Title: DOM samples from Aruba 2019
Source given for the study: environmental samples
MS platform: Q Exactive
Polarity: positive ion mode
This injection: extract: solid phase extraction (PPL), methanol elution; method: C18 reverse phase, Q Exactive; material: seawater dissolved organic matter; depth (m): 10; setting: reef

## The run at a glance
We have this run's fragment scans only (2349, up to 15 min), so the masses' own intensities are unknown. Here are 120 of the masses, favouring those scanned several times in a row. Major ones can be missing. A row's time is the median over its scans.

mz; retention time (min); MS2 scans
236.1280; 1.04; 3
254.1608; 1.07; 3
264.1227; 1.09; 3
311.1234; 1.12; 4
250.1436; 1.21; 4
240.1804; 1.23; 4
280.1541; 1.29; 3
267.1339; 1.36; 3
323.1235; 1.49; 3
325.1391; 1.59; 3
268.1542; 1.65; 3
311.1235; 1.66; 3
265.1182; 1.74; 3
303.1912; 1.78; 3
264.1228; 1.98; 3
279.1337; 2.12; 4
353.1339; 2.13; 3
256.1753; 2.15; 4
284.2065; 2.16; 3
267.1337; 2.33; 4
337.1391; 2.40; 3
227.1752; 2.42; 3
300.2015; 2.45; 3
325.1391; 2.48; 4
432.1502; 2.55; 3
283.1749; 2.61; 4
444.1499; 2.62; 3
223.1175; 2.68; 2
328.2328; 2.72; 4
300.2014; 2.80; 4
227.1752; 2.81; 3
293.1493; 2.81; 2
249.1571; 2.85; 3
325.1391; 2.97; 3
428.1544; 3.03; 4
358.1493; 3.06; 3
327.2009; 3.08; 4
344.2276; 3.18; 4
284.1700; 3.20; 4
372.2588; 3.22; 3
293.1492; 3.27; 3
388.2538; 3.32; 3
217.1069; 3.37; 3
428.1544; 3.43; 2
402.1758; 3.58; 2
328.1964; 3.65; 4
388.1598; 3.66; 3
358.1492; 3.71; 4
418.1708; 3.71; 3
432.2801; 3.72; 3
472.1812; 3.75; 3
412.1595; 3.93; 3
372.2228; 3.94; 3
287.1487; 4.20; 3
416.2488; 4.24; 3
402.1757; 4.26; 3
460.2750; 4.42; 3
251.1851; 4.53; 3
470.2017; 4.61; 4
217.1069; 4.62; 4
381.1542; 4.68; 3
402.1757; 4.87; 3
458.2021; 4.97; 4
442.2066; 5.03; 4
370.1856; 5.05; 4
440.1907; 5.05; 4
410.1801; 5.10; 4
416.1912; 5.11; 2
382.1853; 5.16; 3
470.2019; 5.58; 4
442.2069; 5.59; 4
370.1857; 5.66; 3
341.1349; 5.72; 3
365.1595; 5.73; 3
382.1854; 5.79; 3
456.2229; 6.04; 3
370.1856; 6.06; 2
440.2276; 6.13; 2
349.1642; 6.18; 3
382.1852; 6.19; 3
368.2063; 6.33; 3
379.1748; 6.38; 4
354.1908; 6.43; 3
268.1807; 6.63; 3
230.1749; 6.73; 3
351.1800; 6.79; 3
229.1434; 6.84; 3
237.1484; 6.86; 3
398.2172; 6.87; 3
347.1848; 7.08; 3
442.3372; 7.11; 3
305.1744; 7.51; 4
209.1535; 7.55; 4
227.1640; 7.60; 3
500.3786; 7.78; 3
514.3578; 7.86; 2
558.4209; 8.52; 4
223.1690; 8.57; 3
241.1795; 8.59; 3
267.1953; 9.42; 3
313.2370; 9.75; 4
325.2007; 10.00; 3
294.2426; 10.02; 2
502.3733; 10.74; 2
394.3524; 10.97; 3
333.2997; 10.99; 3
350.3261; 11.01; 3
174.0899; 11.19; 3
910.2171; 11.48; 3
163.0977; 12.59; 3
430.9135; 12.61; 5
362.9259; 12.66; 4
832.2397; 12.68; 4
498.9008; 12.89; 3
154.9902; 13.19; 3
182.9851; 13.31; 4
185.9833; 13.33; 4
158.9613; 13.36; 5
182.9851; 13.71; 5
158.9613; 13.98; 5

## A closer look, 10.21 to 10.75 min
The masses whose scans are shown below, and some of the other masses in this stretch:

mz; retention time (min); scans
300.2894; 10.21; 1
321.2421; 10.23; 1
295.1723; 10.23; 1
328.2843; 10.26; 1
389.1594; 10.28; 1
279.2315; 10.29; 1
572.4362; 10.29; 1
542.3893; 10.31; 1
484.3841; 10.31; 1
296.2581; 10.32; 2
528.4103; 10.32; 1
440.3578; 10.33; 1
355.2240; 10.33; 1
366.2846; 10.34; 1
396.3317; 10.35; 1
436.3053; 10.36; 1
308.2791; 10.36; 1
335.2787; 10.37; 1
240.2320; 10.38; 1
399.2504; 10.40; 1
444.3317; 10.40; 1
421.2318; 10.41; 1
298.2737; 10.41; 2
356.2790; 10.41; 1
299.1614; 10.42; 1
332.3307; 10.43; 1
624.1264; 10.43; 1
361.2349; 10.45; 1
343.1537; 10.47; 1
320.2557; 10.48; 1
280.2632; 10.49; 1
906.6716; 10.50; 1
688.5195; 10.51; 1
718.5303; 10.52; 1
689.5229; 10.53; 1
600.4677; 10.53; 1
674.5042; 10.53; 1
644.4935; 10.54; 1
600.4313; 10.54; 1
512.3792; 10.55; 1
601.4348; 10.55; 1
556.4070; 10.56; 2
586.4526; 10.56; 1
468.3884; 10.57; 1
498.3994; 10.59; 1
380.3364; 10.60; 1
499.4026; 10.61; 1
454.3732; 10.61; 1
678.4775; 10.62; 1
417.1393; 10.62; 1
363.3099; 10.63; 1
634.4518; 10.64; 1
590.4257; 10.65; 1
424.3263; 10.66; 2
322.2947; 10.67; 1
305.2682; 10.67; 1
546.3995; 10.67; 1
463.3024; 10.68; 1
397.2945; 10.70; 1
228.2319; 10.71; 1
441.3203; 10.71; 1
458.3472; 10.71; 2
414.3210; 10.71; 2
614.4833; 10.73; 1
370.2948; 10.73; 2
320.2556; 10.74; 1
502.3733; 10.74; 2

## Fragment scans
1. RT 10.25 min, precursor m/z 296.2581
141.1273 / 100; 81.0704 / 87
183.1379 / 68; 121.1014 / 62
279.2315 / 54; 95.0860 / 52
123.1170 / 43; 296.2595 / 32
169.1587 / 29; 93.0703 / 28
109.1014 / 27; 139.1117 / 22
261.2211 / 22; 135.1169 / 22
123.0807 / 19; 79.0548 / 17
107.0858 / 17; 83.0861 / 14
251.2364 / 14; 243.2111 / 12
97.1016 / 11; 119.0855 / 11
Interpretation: Ion formula C18H34NO2+; adduct and structure open.
Peak formulas, by exact mass:
  79.0548 C6H7+
  81.0704 C6H9+
  83.0861 C6H11+
  93.0703 C7H9+
  95.0860 C7H11+
  97.1016 C7H13+
  107.0858 C8H11+
  109.1014 C8H13+
  119.0855 C9H11+
  121.1014 C9H13+
  123.0807 C8H11O+
  123.1170 C9H15+
  135.1169 C10H15+
  139.1117 C9H15O+
  141.1273 C9H17O+
  169.1587 C11H21O+
  183.1379 C11H19O2+
  243.2111 C18H27+ (loss of 2 H2O + NH3)
  251.2364 C17H31O+ (loss of CH3NO)
  261.2211 C18H29O+ (loss of H2O + NH3)
  279.2315 C18H31O2+ (loss of NH3)
  296.2595 C18H34NO2+ precursor

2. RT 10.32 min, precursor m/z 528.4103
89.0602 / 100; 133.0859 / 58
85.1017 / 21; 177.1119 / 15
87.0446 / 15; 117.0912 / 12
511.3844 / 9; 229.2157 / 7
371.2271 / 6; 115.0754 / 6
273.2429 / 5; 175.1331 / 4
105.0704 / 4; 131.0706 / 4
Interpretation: C26H58NO9+; most likely C26H54O9 as [M+NH4]+. No structure assigned. Class: Organooxygen compounds.
Peak formulas, by exact mass:
  85.1017 C6H13+
  87.0446 C4H7O2+
  89.0602 C4H9O2+
  105.0704 C8H9+
  115.0754 C6H11O2+
  117.0912 C6H13O2+
  131.0706 C6H11O3+
  133.0859 C6H13O3+
  175.1331 C9H19O3+
  177.1119 C8H17O4+
  229.2157 C14H29O2+
  273.2429 C16H33O3+
  371.2271 C16H35O9+
  511.3844 C26H55O9+ (loss of NH3)
Candidates for C26H54O9 [M+NH4]+, with the chance of each:
  CCCCCCCCCCOCCOCCOCCOCCOCCOCCOCCOCCO: 0.46
  CC(C)CCCCCCCOCCOCCOCCOCCOCCOCCOCCOCCO: 0.05
  something else: 0.49

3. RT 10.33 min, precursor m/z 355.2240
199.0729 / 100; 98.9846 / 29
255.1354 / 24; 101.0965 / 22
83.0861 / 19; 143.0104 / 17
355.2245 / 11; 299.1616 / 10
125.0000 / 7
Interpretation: C16H36O6P+; most likely C16H35O6P as [M+H]+. No structure assigned.
Peak formulas, by exact mass:
  83.0861 C6H11+
  98.9846 H4O4P+
  101.0965 C6H13O+
  125.0000 C2H6O4P+
  143.0104 C2H8O5P+
  199.0729 C6H16O5P+
  255.1354 C10H24O5P+
  299.1616 C12H28O6P+ (loss of C4H8)
  355.2245 C16H36O6P+ precursor
Candidates for C16H35O6P [M+H]+, with the chance of each:
  CCCCOCCOP(=O)(OCCCC)OCCOCCCC (in silico): 0.22
  something else: 0.78

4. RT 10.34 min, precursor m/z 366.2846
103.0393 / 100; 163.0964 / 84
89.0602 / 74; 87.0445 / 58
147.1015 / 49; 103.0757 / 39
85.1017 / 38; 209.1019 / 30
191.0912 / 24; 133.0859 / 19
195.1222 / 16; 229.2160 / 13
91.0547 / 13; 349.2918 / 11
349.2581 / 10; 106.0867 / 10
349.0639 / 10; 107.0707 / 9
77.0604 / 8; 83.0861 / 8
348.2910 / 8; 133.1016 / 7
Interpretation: Ion formula C18H40NO6+; adduct and structure open.
Peak formulas, by exact mass:
  77.0604 C3H9O2+
  83.0861 C6H11+
  85.1017 C6H13+
  87.0445 C4H7O2+
  89.0602 C4H9O2+
  91.0547 C7H7+
  103.0393 C4H7O3+
  103.0757 C5H11O2+
  107.0707 C4H11O3+
  133.0859 C6H13O3+
  133.1016 C10H13+
  147.1015 C7H15O3+
  163.0964 C7H15O4+
  191.0912 C8H15O5+
  195.1222 C8H19O5+
  209.1019 C8H17O6+
  229.2160 C14H29O2+
  349.2581 C18H37O6+ (loss of NH3)

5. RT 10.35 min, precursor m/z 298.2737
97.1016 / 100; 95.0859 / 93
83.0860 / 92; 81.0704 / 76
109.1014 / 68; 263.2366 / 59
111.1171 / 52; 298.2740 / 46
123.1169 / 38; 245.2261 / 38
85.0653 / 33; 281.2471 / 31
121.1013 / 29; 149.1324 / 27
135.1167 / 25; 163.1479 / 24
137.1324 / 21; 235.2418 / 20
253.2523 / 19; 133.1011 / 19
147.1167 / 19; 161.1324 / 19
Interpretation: Ion formula C18H36NO2+; adduct and structure open. Class: Fatty Acyls.
Peak formulas, by exact mass:
  81.0704 C6H9+
  83.0860 C6H11+
  85.0653 C5H9O+
  95.0859 C7H11+
  97.1016 C7H13+
  109.1014 C8H13+
  111.1171 C8H15+
  121.1013 C9H13+
  123.1169 C9H15+
  133.1011 C10H13+
  135.1167 C10H15+
  137.1324 C10H17+
  147.1167 C11H15+
  149.1324 C11H17+
  161.1324 C12H17+
  163.1479 C12H19+
  235.2418 C17H31+ (loss of CH5NO2)
  245.2261 C18H29+ (loss of 2 H2O + NH3)
  253.2523 C17H33O+ (loss of CH3NO)
  263.2366 C18H31O+ (loss of H2O + NH3)
  281.2471 C18H33O2+ (loss of NH3)
  298.2740 C18H36NO2+ precursor

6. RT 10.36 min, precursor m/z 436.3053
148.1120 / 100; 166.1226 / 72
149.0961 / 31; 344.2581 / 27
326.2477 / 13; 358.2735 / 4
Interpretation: Ion formula C25H42NO5+; adduct and structure open.
Peak formulas, by exact mass:
  148.1120 C10H14N+
  149.0961 C10H13O+
  166.1226 C10H16NO+
  326.2477 C22H32NO+
  344.2581 C22H34NO2+ (loss of C3H8O3)

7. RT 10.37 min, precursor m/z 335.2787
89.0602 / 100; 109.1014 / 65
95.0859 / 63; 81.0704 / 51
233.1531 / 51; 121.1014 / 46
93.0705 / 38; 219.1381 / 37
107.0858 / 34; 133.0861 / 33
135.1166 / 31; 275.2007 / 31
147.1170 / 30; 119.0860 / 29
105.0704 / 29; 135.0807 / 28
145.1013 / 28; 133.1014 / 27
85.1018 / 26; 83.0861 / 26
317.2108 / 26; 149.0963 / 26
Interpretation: C18H39O5+; most likely C18H38O5 as [M+H]+. No structure assigned.
Peak formulas, by exact mass:
  81.0704 C6H9+
  83.0861 C6H11+
  85.1018 C6H13+
  93.0705 C7H9+
  95.0859 C7H11+
  105.0704 C8H9+
  107.0858 C8H11+
  109.1014 C8H13+
  119.0860 C9H11+
  121.1014 C9H13+
  133.1014 C10H13+
  135.0807 C9H11O+
  135.1166 C10H15+
  145.1013 C11H13+
  147.1170 C11H15+
  149.0963 C10H13O+
Candidates for C18H38O5 [M+H]+, with the chance of each:
  2-[2-[2-(2-decoxyethoxy)ethoxy]ethoxy]ethanol, CCCCCCCCCCOCCOCCOCCOCCO: 0.28
  something else: 0.72

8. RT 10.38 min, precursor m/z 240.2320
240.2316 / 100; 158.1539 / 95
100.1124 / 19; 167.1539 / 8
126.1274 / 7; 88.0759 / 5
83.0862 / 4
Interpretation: Ion formula C15H30NO+; adduct and structure open.
Peak formulas, by exact mass:
  83.0862 C6H11+
  88.0759 C4H10NO+
  100.1124 C6H14N+
  126.1274 C8H16N+
  158.1539 C9H20NO+ (loss of C6H10)
  240.2316 C15H30NO+ precursor

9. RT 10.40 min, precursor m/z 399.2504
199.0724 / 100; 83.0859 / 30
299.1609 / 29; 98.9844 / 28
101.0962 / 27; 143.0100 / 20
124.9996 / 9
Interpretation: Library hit: Tri(butoxyethyl)phosphate; C18H39O7P; [M+H]+; CCCCOCCOP(=O)(OCCOCCCC)OCCOCCCC.
Peak formulas, by exact mass:
  83.0859 C6H11+
  98.9844 H4O4P+
  101.0962 C6H13O+ (piece *CCOCCCC)
  124.9996 C2H6O4P+
  143.0100 C2H8O5P+
  199.0724 C6H16O5P+

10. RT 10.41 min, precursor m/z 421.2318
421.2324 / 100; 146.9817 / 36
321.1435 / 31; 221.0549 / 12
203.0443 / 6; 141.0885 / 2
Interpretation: Elutes with scan 9, and the two masses fit one molecule, C18H39O7P, as [M+H]+ there and [M+Na]+ here. The ion is then C18H39NaO7P+.
Peak formulas, by exact mass:
  141.0885 C6H14NaO2+
  146.9817 C2H5NaO4P+
  203.0443 C6H13NaO4P+
  221.0549 C6H15NaO5P+
  321.1435 C12H27NaO6P+
  421.2324 C18H39NaO7P+ precursor
Candidates for C18H39O7P [M+Na]+, with the chance of each:
  Tri(butoxyethyl)phosphate, CCCCOCCOP(=O)(OCCOCCCC)OCCOCCCC: 0.17
  something else: 0.83

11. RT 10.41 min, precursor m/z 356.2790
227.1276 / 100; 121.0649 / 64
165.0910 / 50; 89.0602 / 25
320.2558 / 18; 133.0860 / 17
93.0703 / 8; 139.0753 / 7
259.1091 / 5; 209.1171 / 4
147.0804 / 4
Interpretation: Ion formula C20H38NO4+; adduct and structure open. Class: Benzene and substituted derivatives.
Peak formulas, by exact mass:
  93.0703 C7H9+
  121.0649 C8H9O+
  139.0753 C8H11O2+
  147.0804 C10H11O+
  165.0910 C10H13O2+
  227.1276 C12H19O4+

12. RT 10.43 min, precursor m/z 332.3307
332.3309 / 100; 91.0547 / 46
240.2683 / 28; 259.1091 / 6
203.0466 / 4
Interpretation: [M]+ of C23H42N: Benzyl-dimethyl-tetradecylammonium, CCCCCCCCCCCCCC[N+](C)(C)Cc1ccccc1, or an isomer much like it. Class: Benzene and substituted derivatives.
Peak formulas, by exact mass:
  91.0547 C7H7+
  240.2683 C16H34N+ (loss of C7H8)
  332.3309 C23H42N+ precursor

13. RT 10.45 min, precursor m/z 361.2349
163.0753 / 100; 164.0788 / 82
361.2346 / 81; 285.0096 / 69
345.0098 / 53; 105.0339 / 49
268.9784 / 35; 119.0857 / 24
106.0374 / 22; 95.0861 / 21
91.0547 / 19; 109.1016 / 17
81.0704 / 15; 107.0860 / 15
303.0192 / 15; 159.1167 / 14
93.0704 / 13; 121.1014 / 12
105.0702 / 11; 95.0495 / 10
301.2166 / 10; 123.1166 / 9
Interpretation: Tentatively CC(C)(C)CC(C)(C)c1ccc(OCCOCCOCCO)cc1 (C20H34O4, [M+Na]+). Another ion of the same compound would help confirm this.
Peak formulas, by exact mass:
  81.0704 C6H9+
  91.0547 C7H7+
  93.0704 C7H9+
  95.0495 C6H7O+
  95.0861 C7H11+
  105.0339 C7H5O+
  105.0702 C8H9+
  107.0860 C8H11+
  109.1016 C8H13+
  119.0857 C9H11+
  121.1014 C9H13+
  123.1166 C9H15+
  159.1167 C12H15+
  163.0753 C10H11O2+
  301.2166 C20H29O2+
  361.2346 C20H34NaO4+ precursor

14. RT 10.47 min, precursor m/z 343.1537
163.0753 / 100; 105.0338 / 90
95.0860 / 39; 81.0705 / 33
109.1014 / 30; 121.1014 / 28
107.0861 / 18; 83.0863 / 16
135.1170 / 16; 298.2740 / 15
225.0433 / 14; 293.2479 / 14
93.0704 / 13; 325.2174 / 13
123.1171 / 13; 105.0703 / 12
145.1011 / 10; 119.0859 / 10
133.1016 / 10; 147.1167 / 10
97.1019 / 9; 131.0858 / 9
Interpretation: Ion formula C20H23O5+; adduct and structure open.
Peak formulas, by exact mass:
  81.0705 C6H9+
  83.0863 C6H11+
  93.0704 C7H9+
  95.0860 C7H11+
  97.1019 C7H13+
  105.0338 C7H5O+
  105.0703 C8H9+
  107.0861 C8H11+
  109.1014 C8H13+
  119.0859 C9H11+
  121.1014 C9H13+
  123.1171 C9H15+
  131.0858 C10H11+
  133.1016 C10H13+
  135.1170 C10H15+
  145.1011 C11H13+
  147.1167 C11H15+
  163.0753 C10H11O2+
Candidates for C20H22O5 [M+H]+, with the chance of each:
  Di(propylene glycol) dibenzoate, CC(COCC(C)OC(=O)c1ccccc1)OC(=O)c1ccccc1: 0.04
  3-(3-benzoyloxypropoxy)propyl benzoate, O=C(OCCCOCCCOC(=O)c1ccccc1)c1ccccc1: 0.04
  1-(1-benzoyloxypropoxy)propyl benzoate, CCC(OC(=O)c1ccccc1)OC(CC)OC(=O)c1ccccc1: 0.03
  something else: 0.89

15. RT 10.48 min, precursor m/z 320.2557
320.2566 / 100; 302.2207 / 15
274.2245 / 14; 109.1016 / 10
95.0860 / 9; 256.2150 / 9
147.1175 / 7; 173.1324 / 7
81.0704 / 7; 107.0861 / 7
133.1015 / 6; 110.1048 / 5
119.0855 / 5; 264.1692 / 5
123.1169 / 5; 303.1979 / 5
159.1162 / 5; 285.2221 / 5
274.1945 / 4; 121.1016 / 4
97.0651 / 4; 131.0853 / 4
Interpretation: Best ion formula, uncertain: C18H35NNaO2+. Another ion of the same compound would help confirm this.

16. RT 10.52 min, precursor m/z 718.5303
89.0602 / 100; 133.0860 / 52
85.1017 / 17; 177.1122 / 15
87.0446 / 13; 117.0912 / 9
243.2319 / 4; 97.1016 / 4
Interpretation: C35H76NO13+; most likely C35H72O13 as [M+NH4]+. No structure assigned.
Peak formulas, by exact mass:
  85.1017 C6H13+
  87.0446 C4H7O2+
  89.0602 C4H9O2+
  97.1016 C7H13+
  117.0912 C6H13O2+
  133.0860 C6H13O3+
  177.1122 C8H17O4+
  243.2319 C15H31O2+
Candidates for C35H72O13 [M+NH4]+, with the chance of each:
  CCCCCCCCCCCOCCOCCOCCOCCOCCOCCOCCOCCOCCOCCOCCOCCO: 0.48
  something else: 0.52

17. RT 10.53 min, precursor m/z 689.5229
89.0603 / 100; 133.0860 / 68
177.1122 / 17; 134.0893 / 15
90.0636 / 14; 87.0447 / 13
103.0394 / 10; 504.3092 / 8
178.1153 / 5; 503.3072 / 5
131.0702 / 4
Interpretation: C34H74NO12+; most likely C34H70O12 as [M+NH4]+. No structure assigned. What was isolated is the M+1 isotope of that ion.

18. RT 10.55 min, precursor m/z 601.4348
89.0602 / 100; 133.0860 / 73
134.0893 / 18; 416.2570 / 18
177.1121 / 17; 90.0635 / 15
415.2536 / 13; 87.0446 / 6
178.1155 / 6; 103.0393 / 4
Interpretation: C29H62NO11+; most likely C29H58O11 as [M+NH4]+. No structure assigned. What was isolated is the M+1 isotope of that ion.

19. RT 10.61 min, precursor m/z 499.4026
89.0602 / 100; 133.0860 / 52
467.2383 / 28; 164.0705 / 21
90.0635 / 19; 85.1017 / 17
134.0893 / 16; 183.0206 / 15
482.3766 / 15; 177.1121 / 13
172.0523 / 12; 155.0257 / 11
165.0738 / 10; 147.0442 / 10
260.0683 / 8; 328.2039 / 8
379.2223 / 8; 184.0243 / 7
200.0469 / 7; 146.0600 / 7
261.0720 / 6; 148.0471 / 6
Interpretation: Best ion formula, uncertain: C25H56NO8+. What was isolated is the M+1 isotope of that ion.

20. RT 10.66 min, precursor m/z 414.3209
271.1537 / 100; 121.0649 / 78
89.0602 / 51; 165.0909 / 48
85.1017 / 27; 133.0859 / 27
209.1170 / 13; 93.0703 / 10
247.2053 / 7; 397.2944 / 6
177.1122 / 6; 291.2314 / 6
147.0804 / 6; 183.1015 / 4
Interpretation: C23H44NO5+; most likely C23H40O5 as [M+NH4]+. No structure assigned.
Peak formulas, by exact mass:
  85.1017 C6H13+
  93.0703 C7H9+
  121.0649 C8H9O+
  147.0804 C10H11O+
  165.0909 C10H13O2+
  183.1015 C10H15O3+
  209.1170 C12H17O3+
  271.1537 C14H23O5+
  397.2944 C23H41O5+ (loss of NH3)

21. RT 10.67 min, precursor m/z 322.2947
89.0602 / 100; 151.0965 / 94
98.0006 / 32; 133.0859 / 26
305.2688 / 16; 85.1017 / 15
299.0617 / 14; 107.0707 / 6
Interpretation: [M+NH4]+ of C17H36O4; a weak lead is 2-[2-(2-undecoxyethoxy)ethoxy]ethanol, CCCCCCCCCCCOCCOCCOCCO or something close to it.
Peak formulas, by exact mass:
  85.1017 C6H13+
  107.0707 C4H11O3+
  151.0965 C6H15O4+
  305.2688 C17H37O4+ (loss of NH3)

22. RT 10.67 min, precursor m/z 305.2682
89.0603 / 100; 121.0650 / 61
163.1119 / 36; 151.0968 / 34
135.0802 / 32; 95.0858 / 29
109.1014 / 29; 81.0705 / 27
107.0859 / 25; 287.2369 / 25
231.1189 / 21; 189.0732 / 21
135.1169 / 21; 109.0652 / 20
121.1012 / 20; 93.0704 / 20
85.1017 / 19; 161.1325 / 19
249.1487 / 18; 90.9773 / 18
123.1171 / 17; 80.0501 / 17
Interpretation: Comes out with scan 21, and together they fit one molecule, C17H36O4, as [M+NH4]+ there and [M+H]+ here. [M+H]+ of C17H36O4; a weak lead is 2-[2-(2-undecoxyethoxy)ethoxy]ethanol, CCCCCCCCCCCOCCOCCOCCO or something close to it. A better scan would help confirm this.
Peak formulas, by exact mass:
  81.0705 C6H9+
  85.1017 C6H13+
  93.0704 C7H9+
  95.0858 C7H11+
  107.0859 C8H11+
  109.0652 C7H9O+
  109.1014 C8H13+
  121.1012 C9H13+
  123.1171 C9H15+
  135.1169 C10H15+
  151.0968 C6H15O4+
  161.1325 C12H17+

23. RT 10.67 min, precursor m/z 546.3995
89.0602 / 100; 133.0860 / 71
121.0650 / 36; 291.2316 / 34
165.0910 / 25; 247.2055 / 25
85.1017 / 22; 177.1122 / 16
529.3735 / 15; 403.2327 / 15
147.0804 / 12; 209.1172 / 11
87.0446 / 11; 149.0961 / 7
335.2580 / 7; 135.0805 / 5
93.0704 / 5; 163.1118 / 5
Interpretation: [M+NH4]+ of C29H52O8; a weak lead is CCCCCCCCCc1ccc(OCCOCCOCCOCCOCCOCCOCCO)cc1 or something close to it.
Peak formulas, by exact mass:
  85.1017 C6H13+
  87.0446 C4H7O2+
  93.0704 C7H9+
  121.0650 C8H9O+
  135.0805 C9H11O+
  147.0804 C10H11O+
  149.0961 C10H13O+
  163.1118 C11H15O+
  165.0910 C10H13O2+
  209.1172 C12H17O3+
  247.2055 C17H27O+
  291.2316 C19H31O2+
  403.2327 C20H35O8+
  529.3735 C29H53O8+ (loss of NH3)
Candidates for C29H52O8 [M+NH4]+, with the chance of each:
  CCCCCCCCCc1ccc(OCCOCCOCCOCCOCCOCCOCCO)cc1: 0.22
  CCCCCCC(C)(C)c1ccc(OCCOCCOCCOCCOCCOCCOCCO)cc1: 0.18
  something else: 0.60

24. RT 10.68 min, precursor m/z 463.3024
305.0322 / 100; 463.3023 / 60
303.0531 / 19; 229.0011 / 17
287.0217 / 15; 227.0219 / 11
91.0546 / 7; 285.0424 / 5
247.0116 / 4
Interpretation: Best ion formula, uncertain: C25H44NaO6+. Some main peaks are unassigned, so the spectrum may be mixed.

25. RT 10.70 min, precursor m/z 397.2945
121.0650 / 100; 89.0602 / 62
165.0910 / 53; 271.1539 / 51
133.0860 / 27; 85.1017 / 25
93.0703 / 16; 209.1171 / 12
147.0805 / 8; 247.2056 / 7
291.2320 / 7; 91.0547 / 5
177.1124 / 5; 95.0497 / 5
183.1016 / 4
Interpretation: Appears at about the same time as scan 20, and together they fit one molecule, C23H40O5, as [M+NH4]+ there and [M+H]+ here. The ion is then C23H41O5+.
Peak formulas, by exact mass:
  85.1017 C6H13+
  91.0547 C7H7+
  93.0703 C7H9+
  95.0497 C6H7O+
  121.0650 C8H9O+
  147.0805 C10H11O+
  165.0910 C10H13O2+
  183.1016 C10H15O3+
  209.1171 C12H17O3+
  247.2056 C17H27O+
  271.1539 C14H23O5+
  291.2320 C19H31O2+
Candidates for C23H40O5 [M+H]+, with the chance of each:
  CCCCCCC(C)(C)c1ccc(OCCOCCOCCOCCO)cc1: 0.25
  nonoxynol 4, CCCCCCCCCc1ccc(OCCOCCOCCOCCO)cc1: 0.19
  something else: 0.56

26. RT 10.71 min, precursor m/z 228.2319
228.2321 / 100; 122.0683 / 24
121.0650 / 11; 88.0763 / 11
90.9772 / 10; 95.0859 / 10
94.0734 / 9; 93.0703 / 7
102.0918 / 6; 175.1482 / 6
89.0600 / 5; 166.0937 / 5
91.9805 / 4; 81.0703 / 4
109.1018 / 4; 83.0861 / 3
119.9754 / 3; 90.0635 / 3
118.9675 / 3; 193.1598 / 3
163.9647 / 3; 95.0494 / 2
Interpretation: C14H30NO+; most likely C14H29NO as [M+H]+. No structure assigned.

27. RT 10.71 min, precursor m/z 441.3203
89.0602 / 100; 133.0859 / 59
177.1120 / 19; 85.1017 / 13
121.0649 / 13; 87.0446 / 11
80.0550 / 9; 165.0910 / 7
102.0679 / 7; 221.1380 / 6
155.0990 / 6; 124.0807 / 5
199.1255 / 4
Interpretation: [M+H]+ of C25H44O6; a weak lead is CCCCCCCCCc1ccc(OCCOCCOCCOCCOCCO)cc1 or something close to it.
Peak formulas, by exact mass:
  85.1017 C6H13+
  87.0446 C4H7O2+
  121.0649 C8H9O+
  165.0910 C10H13O2+
Candidates for C25H44O6 [M+H]+, with the chance of each:
  CCCCCCCCCc1ccc(OCCOCCOCCOCCOCCO)cc1: 0.27
  CCCCCCC(C)(C)c1ccc(OCCOCCOCCOCCOCCO)cc1: 0.14
  something else: 0.59

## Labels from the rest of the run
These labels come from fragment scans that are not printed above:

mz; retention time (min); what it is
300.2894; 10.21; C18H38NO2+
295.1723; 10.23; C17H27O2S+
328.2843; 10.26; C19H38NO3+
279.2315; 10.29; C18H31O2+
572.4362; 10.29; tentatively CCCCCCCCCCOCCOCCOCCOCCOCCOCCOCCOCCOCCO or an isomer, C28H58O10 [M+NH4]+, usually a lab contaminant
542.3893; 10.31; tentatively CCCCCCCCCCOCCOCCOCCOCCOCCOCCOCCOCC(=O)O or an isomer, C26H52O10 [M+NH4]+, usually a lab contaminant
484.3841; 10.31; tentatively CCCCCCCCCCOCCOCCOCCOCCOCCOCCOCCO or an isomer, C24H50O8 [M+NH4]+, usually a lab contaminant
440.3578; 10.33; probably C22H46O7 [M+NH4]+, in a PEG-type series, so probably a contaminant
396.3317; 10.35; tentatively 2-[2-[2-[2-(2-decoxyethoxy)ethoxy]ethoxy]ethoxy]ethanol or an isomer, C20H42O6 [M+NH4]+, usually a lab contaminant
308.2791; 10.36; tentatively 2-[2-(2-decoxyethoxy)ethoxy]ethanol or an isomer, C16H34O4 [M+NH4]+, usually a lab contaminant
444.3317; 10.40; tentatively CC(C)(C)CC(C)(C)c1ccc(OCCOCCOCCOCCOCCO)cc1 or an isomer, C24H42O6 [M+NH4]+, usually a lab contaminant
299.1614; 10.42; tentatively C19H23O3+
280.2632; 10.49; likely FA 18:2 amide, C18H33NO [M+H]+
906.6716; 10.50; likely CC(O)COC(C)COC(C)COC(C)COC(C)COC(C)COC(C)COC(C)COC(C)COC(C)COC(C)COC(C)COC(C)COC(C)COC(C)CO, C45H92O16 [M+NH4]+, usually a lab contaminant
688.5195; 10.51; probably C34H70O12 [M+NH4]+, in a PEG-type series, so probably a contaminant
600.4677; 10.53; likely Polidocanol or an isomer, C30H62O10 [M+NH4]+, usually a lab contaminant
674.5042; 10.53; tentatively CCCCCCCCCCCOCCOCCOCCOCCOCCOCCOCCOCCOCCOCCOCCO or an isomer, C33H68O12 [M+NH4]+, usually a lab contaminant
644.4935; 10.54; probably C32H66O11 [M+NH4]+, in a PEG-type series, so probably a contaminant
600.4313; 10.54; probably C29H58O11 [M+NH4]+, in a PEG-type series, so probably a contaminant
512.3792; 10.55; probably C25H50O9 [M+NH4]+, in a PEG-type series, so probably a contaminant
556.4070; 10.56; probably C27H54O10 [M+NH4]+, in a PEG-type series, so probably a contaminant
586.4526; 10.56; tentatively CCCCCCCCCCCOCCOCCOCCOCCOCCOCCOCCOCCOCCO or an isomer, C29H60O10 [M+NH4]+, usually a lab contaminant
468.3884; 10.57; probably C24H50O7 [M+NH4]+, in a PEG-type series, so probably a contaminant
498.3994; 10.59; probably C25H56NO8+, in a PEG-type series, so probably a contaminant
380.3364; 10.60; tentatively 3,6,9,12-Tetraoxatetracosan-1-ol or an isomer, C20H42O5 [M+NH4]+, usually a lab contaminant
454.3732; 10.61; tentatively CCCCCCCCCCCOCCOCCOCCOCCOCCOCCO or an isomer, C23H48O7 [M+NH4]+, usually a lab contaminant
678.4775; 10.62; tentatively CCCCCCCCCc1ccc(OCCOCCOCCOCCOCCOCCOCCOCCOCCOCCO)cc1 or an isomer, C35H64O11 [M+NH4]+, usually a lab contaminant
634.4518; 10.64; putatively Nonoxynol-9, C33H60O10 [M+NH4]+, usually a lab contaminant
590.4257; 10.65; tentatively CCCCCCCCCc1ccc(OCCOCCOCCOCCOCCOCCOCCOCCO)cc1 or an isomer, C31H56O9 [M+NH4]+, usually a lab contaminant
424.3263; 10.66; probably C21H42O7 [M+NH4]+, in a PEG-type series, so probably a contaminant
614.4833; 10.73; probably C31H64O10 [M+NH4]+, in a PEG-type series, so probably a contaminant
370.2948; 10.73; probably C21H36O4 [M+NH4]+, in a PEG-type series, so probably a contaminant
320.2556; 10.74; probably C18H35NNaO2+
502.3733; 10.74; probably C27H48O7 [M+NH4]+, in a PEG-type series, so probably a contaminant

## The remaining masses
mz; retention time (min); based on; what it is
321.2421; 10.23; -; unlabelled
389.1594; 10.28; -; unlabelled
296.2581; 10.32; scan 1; C18H34NO2+
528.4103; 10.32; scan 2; probably C26H54O9 [M+NH4]+, in a PEG-type series, so probably a contaminant
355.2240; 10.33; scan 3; probably C16H35O6P [M+H]+
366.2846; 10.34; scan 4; C18H40NO6+, in a PEG-type series, so probably a contaminant
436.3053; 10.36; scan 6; C25H42NO5+
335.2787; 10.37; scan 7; probably C18H38O5 [M+H]+
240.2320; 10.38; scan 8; C15H30NO+
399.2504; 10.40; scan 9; putatively Tri(butoxyethyl)phosphate, C18H39O7P [M+H]+, usually a lab contaminant
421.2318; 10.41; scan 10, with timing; probably [M+Na]+ of the molecule that gives 399.2504 (putatively Tri(butoxyethyl)phosphate), usually a lab contaminant
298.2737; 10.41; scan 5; C18H36NO2+
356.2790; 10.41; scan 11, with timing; probably [M+NH4]+ of the molecule that gives 361.2349 (tentatively CC(C)(C)CC(C)(C)c1ccc(OCCOCCOCCO)cc1), usually a lab contaminant
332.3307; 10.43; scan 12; Benzyl-dimethyl-tetradecylammonium or an isomer, C23H42N [M]+, usually a lab contaminant
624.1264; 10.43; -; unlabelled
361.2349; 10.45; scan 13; tentatively CC(C)(C)CC(C)(C)c1ccc(OCCOCCOCCO)cc1, C20H34O4 [M+Na]+, usually a lab contaminant
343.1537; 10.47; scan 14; C20H23O5+
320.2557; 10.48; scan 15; tentatively C18H35NNaO2+
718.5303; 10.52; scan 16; probably C35H72O13 [M+NH4]+, in a PEG-type series, so probably a contaminant
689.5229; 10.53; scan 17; perhaps an isotope peak of C34H74NO12+
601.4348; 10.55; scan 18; perhaps an isotope peak of C29H62NO11+
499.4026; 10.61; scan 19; perhaps an isotope peak of C25H56NO8+
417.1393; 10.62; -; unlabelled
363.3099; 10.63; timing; probably [M+H]+ of the molecule that gives 380.3364 (tentatively 3,6,9,12-Tetraoxatetracosan-1-ol or an isomer), usually a lab contaminant
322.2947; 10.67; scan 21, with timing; probably [M+NH4]+ of the molecule that gives 305.2682 (tentatively 2-[2-(2-undecoxyethoxy)ethoxy]ethanol or an isomer), usually a lab contaminant
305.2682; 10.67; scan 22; tentatively 2-[2-(2-undecoxyethoxy)ethoxy]ethanol or an isomer, C17H36O4 [M+H]+, usually a lab contaminant
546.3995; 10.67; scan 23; tentatively CCCCCCCCCc1ccc(OCCOCCOCCOCCOCCOCCOCCO)cc1 or an isomer, C29H52O8 [M+NH4]+, usually a lab contaminant
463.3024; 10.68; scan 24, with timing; probably [M+Na]+ of the molecule that gives 441.3203 (tentatively CCCCCCCCCc1ccc(OCCOCCOCCOCCOCCO)cc1 or an isomer), usually a lab contaminant
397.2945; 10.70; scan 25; probably C23H40O5 [M+H]+
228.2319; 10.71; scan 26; probably C14H29NO [M+H]+
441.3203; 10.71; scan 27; tentatively CCCCCCCCCc1ccc(OCCOCCOCCOCCOCCO)cc1 or an isomer, C25H44O6 [M+H]+, usually a lab contaminant
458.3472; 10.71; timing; probably [M+NH4]+ of the molecule that gives 441.3203 (tentatively CCCCCCCCCc1ccc(OCCOCCOCCOCCOCCO)cc1 or an isomer), usually a lab contaminant
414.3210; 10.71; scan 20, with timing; probably [M+NH4]+ of the molecule that gives 397.2945 (C23H40O5)

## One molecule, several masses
- At 10.40 min, 2 masses probably come from one molecule, putatively Tri(butoxyethyl)phosphate (C18H39O7P), usually a lab contaminant: 399.2504 [M+H]+ and 421.2318 [M+Na]+.
- At 10.45 min, 2 masses probably come from one molecule, tentatively CC(C)(C)CC(C)(C)c1ccc(OCCOCCOCCO)cc1 (C20H34O4), usually a lab contaminant: 361.2349 [M+Na]+ and 356.2790 [M+NH4]+.
- At 10.60 min, 2 masses probably come from one molecule, tentatively 3,6,9,12-Tetraoxatetracosan-1-ol or an isomer (C20H42O5), usually a lab contaminant: 380.3364 [M+NH4]+ and 363.3099 [M+H]+.
- At 10.67 min, 2 masses probably come from one molecule, tentatively 2-[2-(2-undecoxyethoxy)ethoxy]ethanol or an isomer (C17H36O4), usually a lab contaminant: 305.2682 [M+H]+ and 322.2947 [M+NH4]+.
- At 10.70 min, 2 masses probably come from one molecule, C23H40O5: 397.2945 [M+H]+ and 414.3210 [M+NH4]+.
- At 10.71 min, 3 masses probably come from one molecule, tentatively CCCCCCCCCc1ccc(OCCOCCOCCOCCOCCO)cc1 or an isomer (C25H44O6), usually a lab contaminant: 441.3203 [M+H]+, 463.3024 [M+Na]+ and 458.3472 [M+NH4]+.